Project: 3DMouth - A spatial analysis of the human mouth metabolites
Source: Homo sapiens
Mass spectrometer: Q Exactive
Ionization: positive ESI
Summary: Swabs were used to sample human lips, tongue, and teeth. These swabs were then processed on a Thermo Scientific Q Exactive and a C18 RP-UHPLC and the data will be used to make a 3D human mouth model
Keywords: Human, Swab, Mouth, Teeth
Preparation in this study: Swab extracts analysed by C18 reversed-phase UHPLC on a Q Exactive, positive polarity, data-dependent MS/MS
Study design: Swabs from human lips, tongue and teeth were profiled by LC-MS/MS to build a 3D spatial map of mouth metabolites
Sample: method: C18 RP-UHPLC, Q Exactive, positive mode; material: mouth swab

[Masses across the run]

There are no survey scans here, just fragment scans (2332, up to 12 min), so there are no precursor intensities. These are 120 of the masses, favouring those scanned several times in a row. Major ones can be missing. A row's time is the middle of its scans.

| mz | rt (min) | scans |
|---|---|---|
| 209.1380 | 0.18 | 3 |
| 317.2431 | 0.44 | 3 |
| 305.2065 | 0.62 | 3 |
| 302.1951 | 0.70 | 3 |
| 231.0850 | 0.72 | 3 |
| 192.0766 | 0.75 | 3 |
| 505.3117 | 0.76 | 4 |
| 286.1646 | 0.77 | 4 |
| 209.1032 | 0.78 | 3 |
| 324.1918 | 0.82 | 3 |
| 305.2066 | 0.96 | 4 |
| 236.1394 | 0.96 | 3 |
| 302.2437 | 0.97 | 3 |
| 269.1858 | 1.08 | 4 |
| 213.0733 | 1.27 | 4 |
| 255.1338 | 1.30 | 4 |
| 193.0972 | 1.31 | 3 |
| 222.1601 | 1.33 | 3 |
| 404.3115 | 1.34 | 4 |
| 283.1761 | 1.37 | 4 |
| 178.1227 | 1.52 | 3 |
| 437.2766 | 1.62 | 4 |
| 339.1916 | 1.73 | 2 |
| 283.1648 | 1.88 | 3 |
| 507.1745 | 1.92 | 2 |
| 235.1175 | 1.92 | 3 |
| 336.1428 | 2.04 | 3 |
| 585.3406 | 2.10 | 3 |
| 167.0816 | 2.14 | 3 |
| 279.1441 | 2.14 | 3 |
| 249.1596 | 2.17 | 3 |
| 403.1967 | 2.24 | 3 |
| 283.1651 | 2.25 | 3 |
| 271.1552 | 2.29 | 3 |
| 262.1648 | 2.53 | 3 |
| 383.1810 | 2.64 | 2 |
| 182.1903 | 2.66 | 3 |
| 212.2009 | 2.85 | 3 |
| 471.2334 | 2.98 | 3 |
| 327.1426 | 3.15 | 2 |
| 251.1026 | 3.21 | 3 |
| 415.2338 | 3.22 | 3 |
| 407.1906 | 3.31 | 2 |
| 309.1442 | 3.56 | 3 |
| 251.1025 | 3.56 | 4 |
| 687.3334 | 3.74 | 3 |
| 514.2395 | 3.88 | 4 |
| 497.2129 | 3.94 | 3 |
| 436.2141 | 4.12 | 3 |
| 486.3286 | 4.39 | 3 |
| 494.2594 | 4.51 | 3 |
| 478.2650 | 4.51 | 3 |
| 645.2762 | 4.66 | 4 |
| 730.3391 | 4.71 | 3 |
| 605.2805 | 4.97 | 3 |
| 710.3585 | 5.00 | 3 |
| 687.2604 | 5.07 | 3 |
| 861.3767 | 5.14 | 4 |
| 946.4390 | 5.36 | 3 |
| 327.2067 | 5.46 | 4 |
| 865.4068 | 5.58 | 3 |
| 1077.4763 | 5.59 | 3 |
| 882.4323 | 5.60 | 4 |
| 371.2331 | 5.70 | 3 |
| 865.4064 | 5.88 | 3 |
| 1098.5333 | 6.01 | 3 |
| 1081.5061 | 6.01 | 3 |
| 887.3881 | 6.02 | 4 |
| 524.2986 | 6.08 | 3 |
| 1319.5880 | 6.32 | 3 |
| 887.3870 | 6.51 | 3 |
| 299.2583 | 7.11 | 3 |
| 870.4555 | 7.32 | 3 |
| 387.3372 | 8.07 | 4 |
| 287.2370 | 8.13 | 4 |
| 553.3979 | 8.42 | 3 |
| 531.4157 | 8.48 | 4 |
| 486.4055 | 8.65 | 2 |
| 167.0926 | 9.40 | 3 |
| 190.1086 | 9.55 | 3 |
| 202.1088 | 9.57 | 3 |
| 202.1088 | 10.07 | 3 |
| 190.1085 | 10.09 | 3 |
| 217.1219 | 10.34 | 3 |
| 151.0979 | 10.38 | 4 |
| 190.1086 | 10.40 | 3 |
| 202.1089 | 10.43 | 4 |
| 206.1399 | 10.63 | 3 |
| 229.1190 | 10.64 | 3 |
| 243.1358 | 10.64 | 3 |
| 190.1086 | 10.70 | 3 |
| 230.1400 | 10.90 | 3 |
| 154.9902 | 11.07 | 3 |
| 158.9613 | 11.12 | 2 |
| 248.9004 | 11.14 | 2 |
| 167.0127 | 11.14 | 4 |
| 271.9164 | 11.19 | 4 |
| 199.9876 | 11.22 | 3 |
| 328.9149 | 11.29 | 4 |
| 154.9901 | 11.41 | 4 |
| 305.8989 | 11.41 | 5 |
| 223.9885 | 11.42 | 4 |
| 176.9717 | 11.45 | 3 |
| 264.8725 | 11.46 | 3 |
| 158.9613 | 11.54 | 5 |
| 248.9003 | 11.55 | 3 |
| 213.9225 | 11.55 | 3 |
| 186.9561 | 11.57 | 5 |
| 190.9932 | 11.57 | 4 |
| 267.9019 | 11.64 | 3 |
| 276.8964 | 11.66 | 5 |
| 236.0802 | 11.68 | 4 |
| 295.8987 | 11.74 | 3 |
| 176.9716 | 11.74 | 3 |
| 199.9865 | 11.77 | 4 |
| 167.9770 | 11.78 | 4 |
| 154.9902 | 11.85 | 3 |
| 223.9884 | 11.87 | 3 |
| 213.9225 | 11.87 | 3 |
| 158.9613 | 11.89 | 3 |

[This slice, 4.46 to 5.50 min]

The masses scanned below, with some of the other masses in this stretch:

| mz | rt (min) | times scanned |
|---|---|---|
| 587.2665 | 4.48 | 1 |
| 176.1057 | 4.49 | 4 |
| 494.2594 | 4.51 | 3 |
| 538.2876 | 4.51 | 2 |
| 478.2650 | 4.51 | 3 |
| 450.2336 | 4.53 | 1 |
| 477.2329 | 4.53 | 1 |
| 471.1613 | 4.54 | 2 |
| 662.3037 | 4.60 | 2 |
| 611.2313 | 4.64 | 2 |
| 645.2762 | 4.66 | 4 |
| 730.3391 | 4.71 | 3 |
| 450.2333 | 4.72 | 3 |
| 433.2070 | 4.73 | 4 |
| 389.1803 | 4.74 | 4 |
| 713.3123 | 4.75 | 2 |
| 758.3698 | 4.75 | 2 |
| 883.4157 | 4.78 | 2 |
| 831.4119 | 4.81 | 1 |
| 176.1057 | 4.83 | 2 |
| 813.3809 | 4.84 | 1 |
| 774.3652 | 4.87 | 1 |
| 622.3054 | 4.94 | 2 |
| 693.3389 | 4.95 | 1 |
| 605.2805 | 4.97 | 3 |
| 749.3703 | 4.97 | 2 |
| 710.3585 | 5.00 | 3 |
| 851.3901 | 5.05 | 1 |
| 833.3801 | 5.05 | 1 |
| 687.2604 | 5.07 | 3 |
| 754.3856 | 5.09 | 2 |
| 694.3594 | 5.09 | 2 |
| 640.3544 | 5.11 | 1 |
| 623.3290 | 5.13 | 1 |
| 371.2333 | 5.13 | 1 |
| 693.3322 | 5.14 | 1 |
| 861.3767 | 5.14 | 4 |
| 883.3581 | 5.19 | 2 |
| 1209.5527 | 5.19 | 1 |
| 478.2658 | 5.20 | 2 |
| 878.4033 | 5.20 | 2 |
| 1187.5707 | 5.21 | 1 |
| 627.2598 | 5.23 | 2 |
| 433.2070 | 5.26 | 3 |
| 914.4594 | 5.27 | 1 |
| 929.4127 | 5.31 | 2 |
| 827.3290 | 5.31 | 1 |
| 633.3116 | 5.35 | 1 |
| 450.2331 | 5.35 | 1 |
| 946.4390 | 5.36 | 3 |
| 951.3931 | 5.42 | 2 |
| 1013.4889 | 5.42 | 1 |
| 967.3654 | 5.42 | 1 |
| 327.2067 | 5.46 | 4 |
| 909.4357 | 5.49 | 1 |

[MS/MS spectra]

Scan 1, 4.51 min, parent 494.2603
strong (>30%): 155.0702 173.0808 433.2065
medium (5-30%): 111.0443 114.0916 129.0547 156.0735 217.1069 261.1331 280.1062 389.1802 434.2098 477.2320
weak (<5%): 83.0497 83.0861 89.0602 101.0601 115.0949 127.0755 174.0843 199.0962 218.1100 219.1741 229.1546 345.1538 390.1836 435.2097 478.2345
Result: Assigned ions: 433.2065 C20H33O10+, 389.1802 C18H29O9+, 217.1069 C10H17O5+. Ion formula probably C22H40NO11+.

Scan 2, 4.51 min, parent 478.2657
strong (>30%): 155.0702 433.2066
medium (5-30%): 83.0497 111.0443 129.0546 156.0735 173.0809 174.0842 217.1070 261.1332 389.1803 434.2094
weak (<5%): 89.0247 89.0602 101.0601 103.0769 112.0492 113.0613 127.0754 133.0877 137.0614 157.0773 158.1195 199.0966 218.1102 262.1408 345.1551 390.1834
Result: Ion C22H40NO10+, likely [M+NH4]+ of C22H36O10; structure open. This scan alone may not settle the call.

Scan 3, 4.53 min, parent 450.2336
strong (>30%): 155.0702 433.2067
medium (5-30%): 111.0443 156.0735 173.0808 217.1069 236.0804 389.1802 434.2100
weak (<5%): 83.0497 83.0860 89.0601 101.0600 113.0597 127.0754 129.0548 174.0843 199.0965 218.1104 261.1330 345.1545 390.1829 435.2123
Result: Losses from the precursor: NH3 to 433.2067. Assigned product ions: 433.2067 C20H33O10+, 389.1802 C18H29O9+, 217.1069 C10H17O5+, 111.0443 C6H7O2+. Likely 1,4,7,14,17,20-hexaoxacyclohexacosane-8,13,21,26-tetrone, O=C1CCCCC(=O)OCCOCCOC(=O)CCCCC(=O)OCCOCCO1 (C20H32O10, [M+NH4]+). Class: Carboxylic acids and derivatives.
Ranked candidates for C20H32O10 [M+NH4]+:
  74% 1,4,7,14,17,20-hexaoxacyclohexacosane-8,13,21,26-tetrone, O=C1CCCCC(=O)OCCOCCOC(=O)CCCCC(=O)OCCOCCO1
  26% other

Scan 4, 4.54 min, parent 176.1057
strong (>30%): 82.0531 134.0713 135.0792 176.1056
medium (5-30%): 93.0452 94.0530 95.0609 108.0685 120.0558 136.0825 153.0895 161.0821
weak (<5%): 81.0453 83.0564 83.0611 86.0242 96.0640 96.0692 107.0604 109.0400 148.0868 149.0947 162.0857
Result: No confident formula. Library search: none.

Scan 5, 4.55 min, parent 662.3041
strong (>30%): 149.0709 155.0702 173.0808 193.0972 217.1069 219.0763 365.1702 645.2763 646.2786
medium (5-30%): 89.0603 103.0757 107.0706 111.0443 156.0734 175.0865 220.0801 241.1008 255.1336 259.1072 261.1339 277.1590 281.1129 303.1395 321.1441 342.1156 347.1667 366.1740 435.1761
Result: Losses from the precursor: NH3 to 645.2763. Assigned ions: 645.2763 C31H41N4O11+, 219.0763 C11H11N2O3+, 217.1069 C10H17O5+. Ion formula probably C31H44N5O11+.

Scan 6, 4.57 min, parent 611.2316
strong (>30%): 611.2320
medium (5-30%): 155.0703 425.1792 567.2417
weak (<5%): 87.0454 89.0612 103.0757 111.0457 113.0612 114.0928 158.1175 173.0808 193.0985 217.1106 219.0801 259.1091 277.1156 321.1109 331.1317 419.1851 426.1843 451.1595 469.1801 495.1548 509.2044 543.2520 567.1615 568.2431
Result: Losses from the precursor: CO2 to 567.2417. By mass alone: 114.0928 C6H12NO+, 113.0612 C6H9O2+, 89.0612 C4H9O2+, 87.0454 C4H7O2+. Often a marker: 89.0612 (polyethylene glycol unit); isomers are possible. No confident formula. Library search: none.

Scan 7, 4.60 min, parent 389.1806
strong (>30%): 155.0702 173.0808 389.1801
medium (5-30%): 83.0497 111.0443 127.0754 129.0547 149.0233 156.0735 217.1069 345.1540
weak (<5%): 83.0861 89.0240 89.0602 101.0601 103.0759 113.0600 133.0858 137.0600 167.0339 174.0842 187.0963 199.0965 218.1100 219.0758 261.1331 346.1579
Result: Fragment formulas: 217.1069 C10H17O5+, 149.0233 C8H5O3+, 111.0443 C6H7O2+. Ion formula probably C18H29O9+. May be an in-source fragment.

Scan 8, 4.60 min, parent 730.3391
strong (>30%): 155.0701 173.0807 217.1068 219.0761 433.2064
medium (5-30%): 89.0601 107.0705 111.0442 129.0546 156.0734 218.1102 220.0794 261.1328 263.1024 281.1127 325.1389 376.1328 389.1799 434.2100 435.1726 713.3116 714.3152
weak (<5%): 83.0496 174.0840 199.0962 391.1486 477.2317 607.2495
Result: Losses from the precursor: NH3 to 713.3116. By mass alone: 107.0705 C4H11O3+, 89.0601 C4H9O2+. No confident formula. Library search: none.

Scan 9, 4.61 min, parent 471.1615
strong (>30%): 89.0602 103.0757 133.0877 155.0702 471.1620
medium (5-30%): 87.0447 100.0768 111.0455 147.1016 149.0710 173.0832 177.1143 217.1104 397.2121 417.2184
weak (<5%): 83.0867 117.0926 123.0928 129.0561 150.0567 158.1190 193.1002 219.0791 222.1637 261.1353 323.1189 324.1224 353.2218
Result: Ion formula probably C20H32KO10+.
Ranked candidates for C20H32O10 [M+K]+:
  49% 1,4,7,14,17,20-hexaoxacyclohexacosane-8,13,21,26-tetrone, O=C1CCCCC(=O)OCCOCCOC(=O)CCCCC(=O)OCCOCCO1
  51% other

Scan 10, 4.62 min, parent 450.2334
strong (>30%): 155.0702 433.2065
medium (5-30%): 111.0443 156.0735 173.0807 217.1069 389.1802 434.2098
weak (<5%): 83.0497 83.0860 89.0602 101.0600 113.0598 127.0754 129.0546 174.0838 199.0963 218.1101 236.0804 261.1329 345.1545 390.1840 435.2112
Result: Losses from the precursor: NH3 to 433.2065. Likely 1,4,7,14,17,20-hexaoxacyclohexacosane-8,13,21,26-tetrone, O=C1CCCCC(=O)OCCOCCOC(=O)CCCCC(=O)OCCOCCO1 (C20H32O10, [M+NH4]+). Class: Carboxylic acids and derivatives.
Ranked candidates for C20H32O10 [M+NH4]+:
  74% 1,4,7,14,17,20-hexaoxacyclohexacosane-8,13,21,26-tetrone, O=C1CCCCC(=O)OCCOCCOC(=O)CCCCC(=O)OCCOCCO1
  26% other

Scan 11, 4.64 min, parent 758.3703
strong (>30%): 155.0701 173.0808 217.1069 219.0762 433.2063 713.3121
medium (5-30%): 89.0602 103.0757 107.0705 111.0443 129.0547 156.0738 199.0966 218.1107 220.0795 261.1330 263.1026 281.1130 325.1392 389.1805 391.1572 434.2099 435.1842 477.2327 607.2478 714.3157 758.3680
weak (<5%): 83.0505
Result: Losses from the precursor: C2H7N to 713.3121. By mass alone: 107.0705 C4H11O3+, 89.0602 C4H9O2+. No confident formula. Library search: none.

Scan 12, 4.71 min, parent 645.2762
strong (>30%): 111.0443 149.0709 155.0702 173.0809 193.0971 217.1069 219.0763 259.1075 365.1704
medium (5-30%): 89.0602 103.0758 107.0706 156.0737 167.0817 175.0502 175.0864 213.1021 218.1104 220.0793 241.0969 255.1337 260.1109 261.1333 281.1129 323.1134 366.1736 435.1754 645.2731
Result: By mass alone: 107.0706 C4H11O3+, 89.0602 C4H9O2+. Often a marker: 89.0602 (polyethylene glycol unit); isomers are possible. No confident formula. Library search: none.

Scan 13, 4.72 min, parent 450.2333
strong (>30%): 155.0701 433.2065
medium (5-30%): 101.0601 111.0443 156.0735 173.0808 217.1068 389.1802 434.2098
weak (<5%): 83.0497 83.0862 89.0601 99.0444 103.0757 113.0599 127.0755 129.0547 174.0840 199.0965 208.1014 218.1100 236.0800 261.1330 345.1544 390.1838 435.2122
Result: Losses from the precursor: NH3 to 433.2065. Fragments: 433.2065 C20H33O10+, 389.1802 C18H29O9+, 217.1068 C10H17O5+, 111.0443 C6H7O2+. Likely 1,4,7,14,17,20-hexaoxacyclohexacosane-8,13,21,26-tetrone, O=C1CCCCC(=O)OCCOCCOC(=O)CCCCC(=O)OCCOCCO1 (C20H32O10, [M+NH4]+). Class: Carboxylic acids and derivatives.
Ranked candidates for C20H32O10 [M+NH4]+:
  74% 1,4,7,14,17,20-hexaoxacyclohexacosane-8,13,21,26-tetrone, O=C1CCCCC(=O)OCCOCCOC(=O)CCCCC(=O)OCCOCCO1
  26% other

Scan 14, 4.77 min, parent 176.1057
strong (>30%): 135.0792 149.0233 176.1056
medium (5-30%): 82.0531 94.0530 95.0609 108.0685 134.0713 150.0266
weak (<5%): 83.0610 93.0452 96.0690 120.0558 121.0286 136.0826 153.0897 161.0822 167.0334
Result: Ion formula probably C11H14NO+. The call may need more than this one scan. Much of the strong signal is not assigned to this ion.

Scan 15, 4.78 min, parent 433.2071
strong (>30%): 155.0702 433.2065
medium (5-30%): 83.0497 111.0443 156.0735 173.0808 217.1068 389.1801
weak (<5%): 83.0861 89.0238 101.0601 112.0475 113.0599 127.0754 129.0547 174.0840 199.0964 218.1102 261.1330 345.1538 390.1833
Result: Fragments: 217.1068 C10H17O5+, 111.0443 C6H7O2+. [M+H]+ of C20H32O10; best candidate, uncertain: 1,4,7,14,17,20-hexaoxacyclohexacosane-8,13,21,26-tetrone, O=C1CCCCC(=O)OCCOCCOC(=O)CCCCC(=O)OCCOCCO1. Class: Carboxylic acids and derivatives.
Ranked candidates for C20H32O10 [M+H]+:
  67% 1,4,7,14,17,20-hexaoxacyclohexacosane-8,13,21,26-tetrone, O=C1CCCCC(=O)OCCOCCOC(=O)CCCCC(=O)OCCOCCO1
  33% other

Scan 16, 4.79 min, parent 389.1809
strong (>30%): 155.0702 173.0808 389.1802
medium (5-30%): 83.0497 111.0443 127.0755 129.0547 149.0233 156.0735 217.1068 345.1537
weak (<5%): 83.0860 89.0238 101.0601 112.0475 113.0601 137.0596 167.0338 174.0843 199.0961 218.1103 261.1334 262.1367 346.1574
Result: [M+H]+ of C18H28O9; best candidate, uncertain: 1,4,7,14,17-pentaoxacyclotricosane-8,13,18,23-tetrone, O=C1CCCCC(=O)OCCOC(=O)CCCCC(=O)OCCOCCO1.
Ranked candidates for C18H28O9 [M+H]+:
  65% 1,4,7,14,17-pentaoxacyclotricosane-8,13,18,23-tetrone, O=C1CCCCC(=O)OCCOC(=O)CCCCC(=O)OCCOCCO1
  35% other

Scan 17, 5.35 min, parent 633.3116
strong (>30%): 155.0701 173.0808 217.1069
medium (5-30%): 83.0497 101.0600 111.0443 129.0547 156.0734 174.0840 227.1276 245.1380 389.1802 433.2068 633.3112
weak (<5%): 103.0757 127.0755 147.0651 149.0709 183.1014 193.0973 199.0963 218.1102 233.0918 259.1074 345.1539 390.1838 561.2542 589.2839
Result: Ion formula probably C30H49O14+.

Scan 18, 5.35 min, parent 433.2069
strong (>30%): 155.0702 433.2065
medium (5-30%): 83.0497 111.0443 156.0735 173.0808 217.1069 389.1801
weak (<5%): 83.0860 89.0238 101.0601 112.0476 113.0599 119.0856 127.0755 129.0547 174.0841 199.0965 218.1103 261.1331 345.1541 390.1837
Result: Peaks explained: 217.1069 C10H17O5+, 111.0443 C6H7O2+. [M+H]+ of C20H32O10; best candidate, uncertain: 1,4,7,14,17,20-hexaoxacyclohexacosane-8,13,21,26-tetrone, O=C1CCCCC(=O)OCCOCCOC(=O)CCCCC(=O)OCCOCCO1. Class: Carboxylic acids and derivatives.
Ranked candidates for C20H32O10 [M+H]+:
  67% 1,4,7,14,17,20-hexaoxacyclohexacosane-8,13,21,26-tetrone, O=C1CCCCC(=O)OCCOCCOC(=O)CCCCC(=O)OCCOCCO1
  33% other

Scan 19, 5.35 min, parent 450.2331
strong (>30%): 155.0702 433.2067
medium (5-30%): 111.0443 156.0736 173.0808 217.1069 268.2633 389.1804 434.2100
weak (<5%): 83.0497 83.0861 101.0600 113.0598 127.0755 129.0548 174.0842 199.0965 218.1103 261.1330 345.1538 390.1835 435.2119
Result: Losses from the precursor: NH3 to 433.2067. Fragment formulas: 433.2067 C20H33O10+, 389.1804 C18H29O9+, 217.1069 C10H17O5+, 111.0443 C6H7O2+. Likely 1,4,7,14,17,20-hexaoxacyclohexacosane-8,13,21,26-tetrone, O=C1CCCCC(=O)OCCOCCOC(=O)CCCCC(=O)OCCOCCO1 (C20H32O10, [M+NH4]+). Class: Carboxylic acids and derivatives.
Ranked candidates for C20H32O10 [M+NH4]+:
  74% 1,4,7,14,17,20-hexaoxacyclohexacosane-8,13,21,26-tetrone, O=C1CCCCC(=O)OCCOCCOC(=O)CCCCC(=O)OCCOCCO1
  26% other

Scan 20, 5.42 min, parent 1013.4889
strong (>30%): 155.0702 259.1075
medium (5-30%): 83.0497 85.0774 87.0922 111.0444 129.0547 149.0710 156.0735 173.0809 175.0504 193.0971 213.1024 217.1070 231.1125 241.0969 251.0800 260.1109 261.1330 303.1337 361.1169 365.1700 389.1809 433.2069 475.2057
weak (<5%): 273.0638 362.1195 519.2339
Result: By mass alone: 87.0922 C4H11N2+, 85.0774 C4H9N2+. No confident formula. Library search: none.

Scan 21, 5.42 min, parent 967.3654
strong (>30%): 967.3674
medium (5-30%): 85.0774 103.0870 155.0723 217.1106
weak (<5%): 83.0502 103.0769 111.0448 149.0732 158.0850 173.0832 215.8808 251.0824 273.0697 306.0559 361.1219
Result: By mass alone: 103.0870 C4H11N2O+, 103.0769 C5H11O2+, 85.0774 C4H9N2+, 83.0502 C5H7O+. No confident formula. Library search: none.

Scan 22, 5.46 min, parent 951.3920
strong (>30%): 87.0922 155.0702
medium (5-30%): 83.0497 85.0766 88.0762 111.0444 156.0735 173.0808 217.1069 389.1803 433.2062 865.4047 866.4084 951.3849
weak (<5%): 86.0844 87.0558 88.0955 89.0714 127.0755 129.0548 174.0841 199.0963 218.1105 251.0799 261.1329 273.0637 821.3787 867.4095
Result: By mass alone: 88.0762 C4H10NO+, 87.0922 C4H11N2+, 85.0766 C4H9N2+. No confident formula. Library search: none.

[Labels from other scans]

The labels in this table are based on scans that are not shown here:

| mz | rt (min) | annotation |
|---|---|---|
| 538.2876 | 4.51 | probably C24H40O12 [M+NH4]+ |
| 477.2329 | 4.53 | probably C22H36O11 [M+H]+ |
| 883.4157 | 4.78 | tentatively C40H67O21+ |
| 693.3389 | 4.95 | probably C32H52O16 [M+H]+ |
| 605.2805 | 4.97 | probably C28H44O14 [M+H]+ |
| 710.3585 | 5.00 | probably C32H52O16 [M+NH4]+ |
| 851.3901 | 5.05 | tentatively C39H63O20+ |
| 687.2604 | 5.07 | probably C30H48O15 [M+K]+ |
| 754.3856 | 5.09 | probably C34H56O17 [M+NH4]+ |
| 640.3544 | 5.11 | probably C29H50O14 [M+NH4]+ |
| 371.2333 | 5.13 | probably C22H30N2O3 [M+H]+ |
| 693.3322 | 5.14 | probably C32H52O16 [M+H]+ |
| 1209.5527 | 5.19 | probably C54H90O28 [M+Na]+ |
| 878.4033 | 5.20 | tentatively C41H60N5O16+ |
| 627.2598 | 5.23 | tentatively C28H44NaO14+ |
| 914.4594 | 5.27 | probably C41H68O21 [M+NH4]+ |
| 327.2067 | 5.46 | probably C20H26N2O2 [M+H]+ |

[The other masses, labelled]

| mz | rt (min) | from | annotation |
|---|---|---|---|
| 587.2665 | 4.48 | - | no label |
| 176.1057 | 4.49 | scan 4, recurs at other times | no label (perhaps background, or a peak's tail) |
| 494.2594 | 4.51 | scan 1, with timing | probably [M+NH4]+ of the molecule that gives 477.2329 (C22H36O11) |
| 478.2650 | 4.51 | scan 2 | probably C22H36O10 [M+NH4]+ |
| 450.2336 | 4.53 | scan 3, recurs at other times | likely 1,4,7,14,17,20-hexaoxacyclohexacosane-8,13,21,26-tetrone, C20H32O10 [M+NH4]+, usually a lab contaminant (perhaps background, or a peak's tail) |
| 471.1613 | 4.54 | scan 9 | tentatively C20H32KO10+ |
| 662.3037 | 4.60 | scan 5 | tentatively C31H44N5O11+ |
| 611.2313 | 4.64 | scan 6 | no label |
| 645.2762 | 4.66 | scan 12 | no label |
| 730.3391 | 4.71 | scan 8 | no label |
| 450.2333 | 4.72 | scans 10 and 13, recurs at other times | likely 1,4,7,14,17,20-hexaoxacyclohexacosane-8,13,21,26-tetrone, C20H32O10 [M+NH4]+, usually a lab contaminant (perhaps background, or a peak's tail) |
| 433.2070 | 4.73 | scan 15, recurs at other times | tentatively 1,4,7,14,17,20-hexaoxacyclohexacosane-8,13,21,26-tetrone, C20H32O10 [M+H]+, usually a lab contaminant (perhaps background, or a peak's tail) |
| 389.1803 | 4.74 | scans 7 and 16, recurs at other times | tentatively 1,4,7,14,17-pentaoxacyclotricosane-8,13,18,23-tetrone, C18H28O9 [M+H]+, usually a lab contaminant (perhaps background, or a peak's tail) |
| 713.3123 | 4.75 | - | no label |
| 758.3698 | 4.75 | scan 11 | no label |
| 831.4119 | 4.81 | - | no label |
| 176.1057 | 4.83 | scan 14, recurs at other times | tentatively C11H14NO+ (the spectrum may be mixed) (perhaps background, or a peak's tail) |
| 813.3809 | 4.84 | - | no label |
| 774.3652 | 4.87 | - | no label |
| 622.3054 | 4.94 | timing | probably [M+NH4]+ of the molecule that gives 605.2805 (C28H44O14) |
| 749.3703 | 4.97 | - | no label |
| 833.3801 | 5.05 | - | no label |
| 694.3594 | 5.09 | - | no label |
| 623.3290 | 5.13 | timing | probably [M+H]+ of the molecule that gives 640.3544 (C29H50O14) |
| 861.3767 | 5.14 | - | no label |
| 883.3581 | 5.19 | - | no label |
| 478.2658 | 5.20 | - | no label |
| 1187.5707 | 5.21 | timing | probably [M+H]+ of the molecule that gives 1209.5527 (C54H90O28) |
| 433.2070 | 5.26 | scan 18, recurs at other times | tentatively 1,4,7,14,17,20-hexaoxacyclohexacosane-8,13,21,26-tetrone, C20H32O10 [M+H]+, usually a lab contaminant (perhaps background, or a peak's tail) |
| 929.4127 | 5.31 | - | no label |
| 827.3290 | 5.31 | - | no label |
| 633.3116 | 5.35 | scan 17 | tentatively C30H49O14+ |
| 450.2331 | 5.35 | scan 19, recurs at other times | likely 1,4,7,14,17,20-hexaoxacyclohexacosane-8,13,21,26-tetrone, C20H32O10 [M+NH4]+, usually a lab contaminant (perhaps background, or a peak's tail) |
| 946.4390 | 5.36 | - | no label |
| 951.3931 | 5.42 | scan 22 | no label |
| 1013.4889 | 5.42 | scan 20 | no label |
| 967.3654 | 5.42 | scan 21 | no label |
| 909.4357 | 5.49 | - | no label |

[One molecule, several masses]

- At 4.53 min, 2 masses probably come from one molecule, C22H36O11: 477.2329 [M+H]+ and 494.2594 [M+NH4]+.
- At 4.97 min, 2 masses probably come from one molecule, C28H44O14: 605.2805 [M+H]+ and 622.3054 [M+NH4]+.
- At 5.11 min, 2 masses probably come from one molecule, C29H50O14: 640.3544 [M+NH4]+ and 623.3290 [M+H]+.
- At 5.19 min, 2 masses probably come from one molecule, C54H90O28: 1209.5527 [M+Na]+ and 1187.5707 [M+H]+.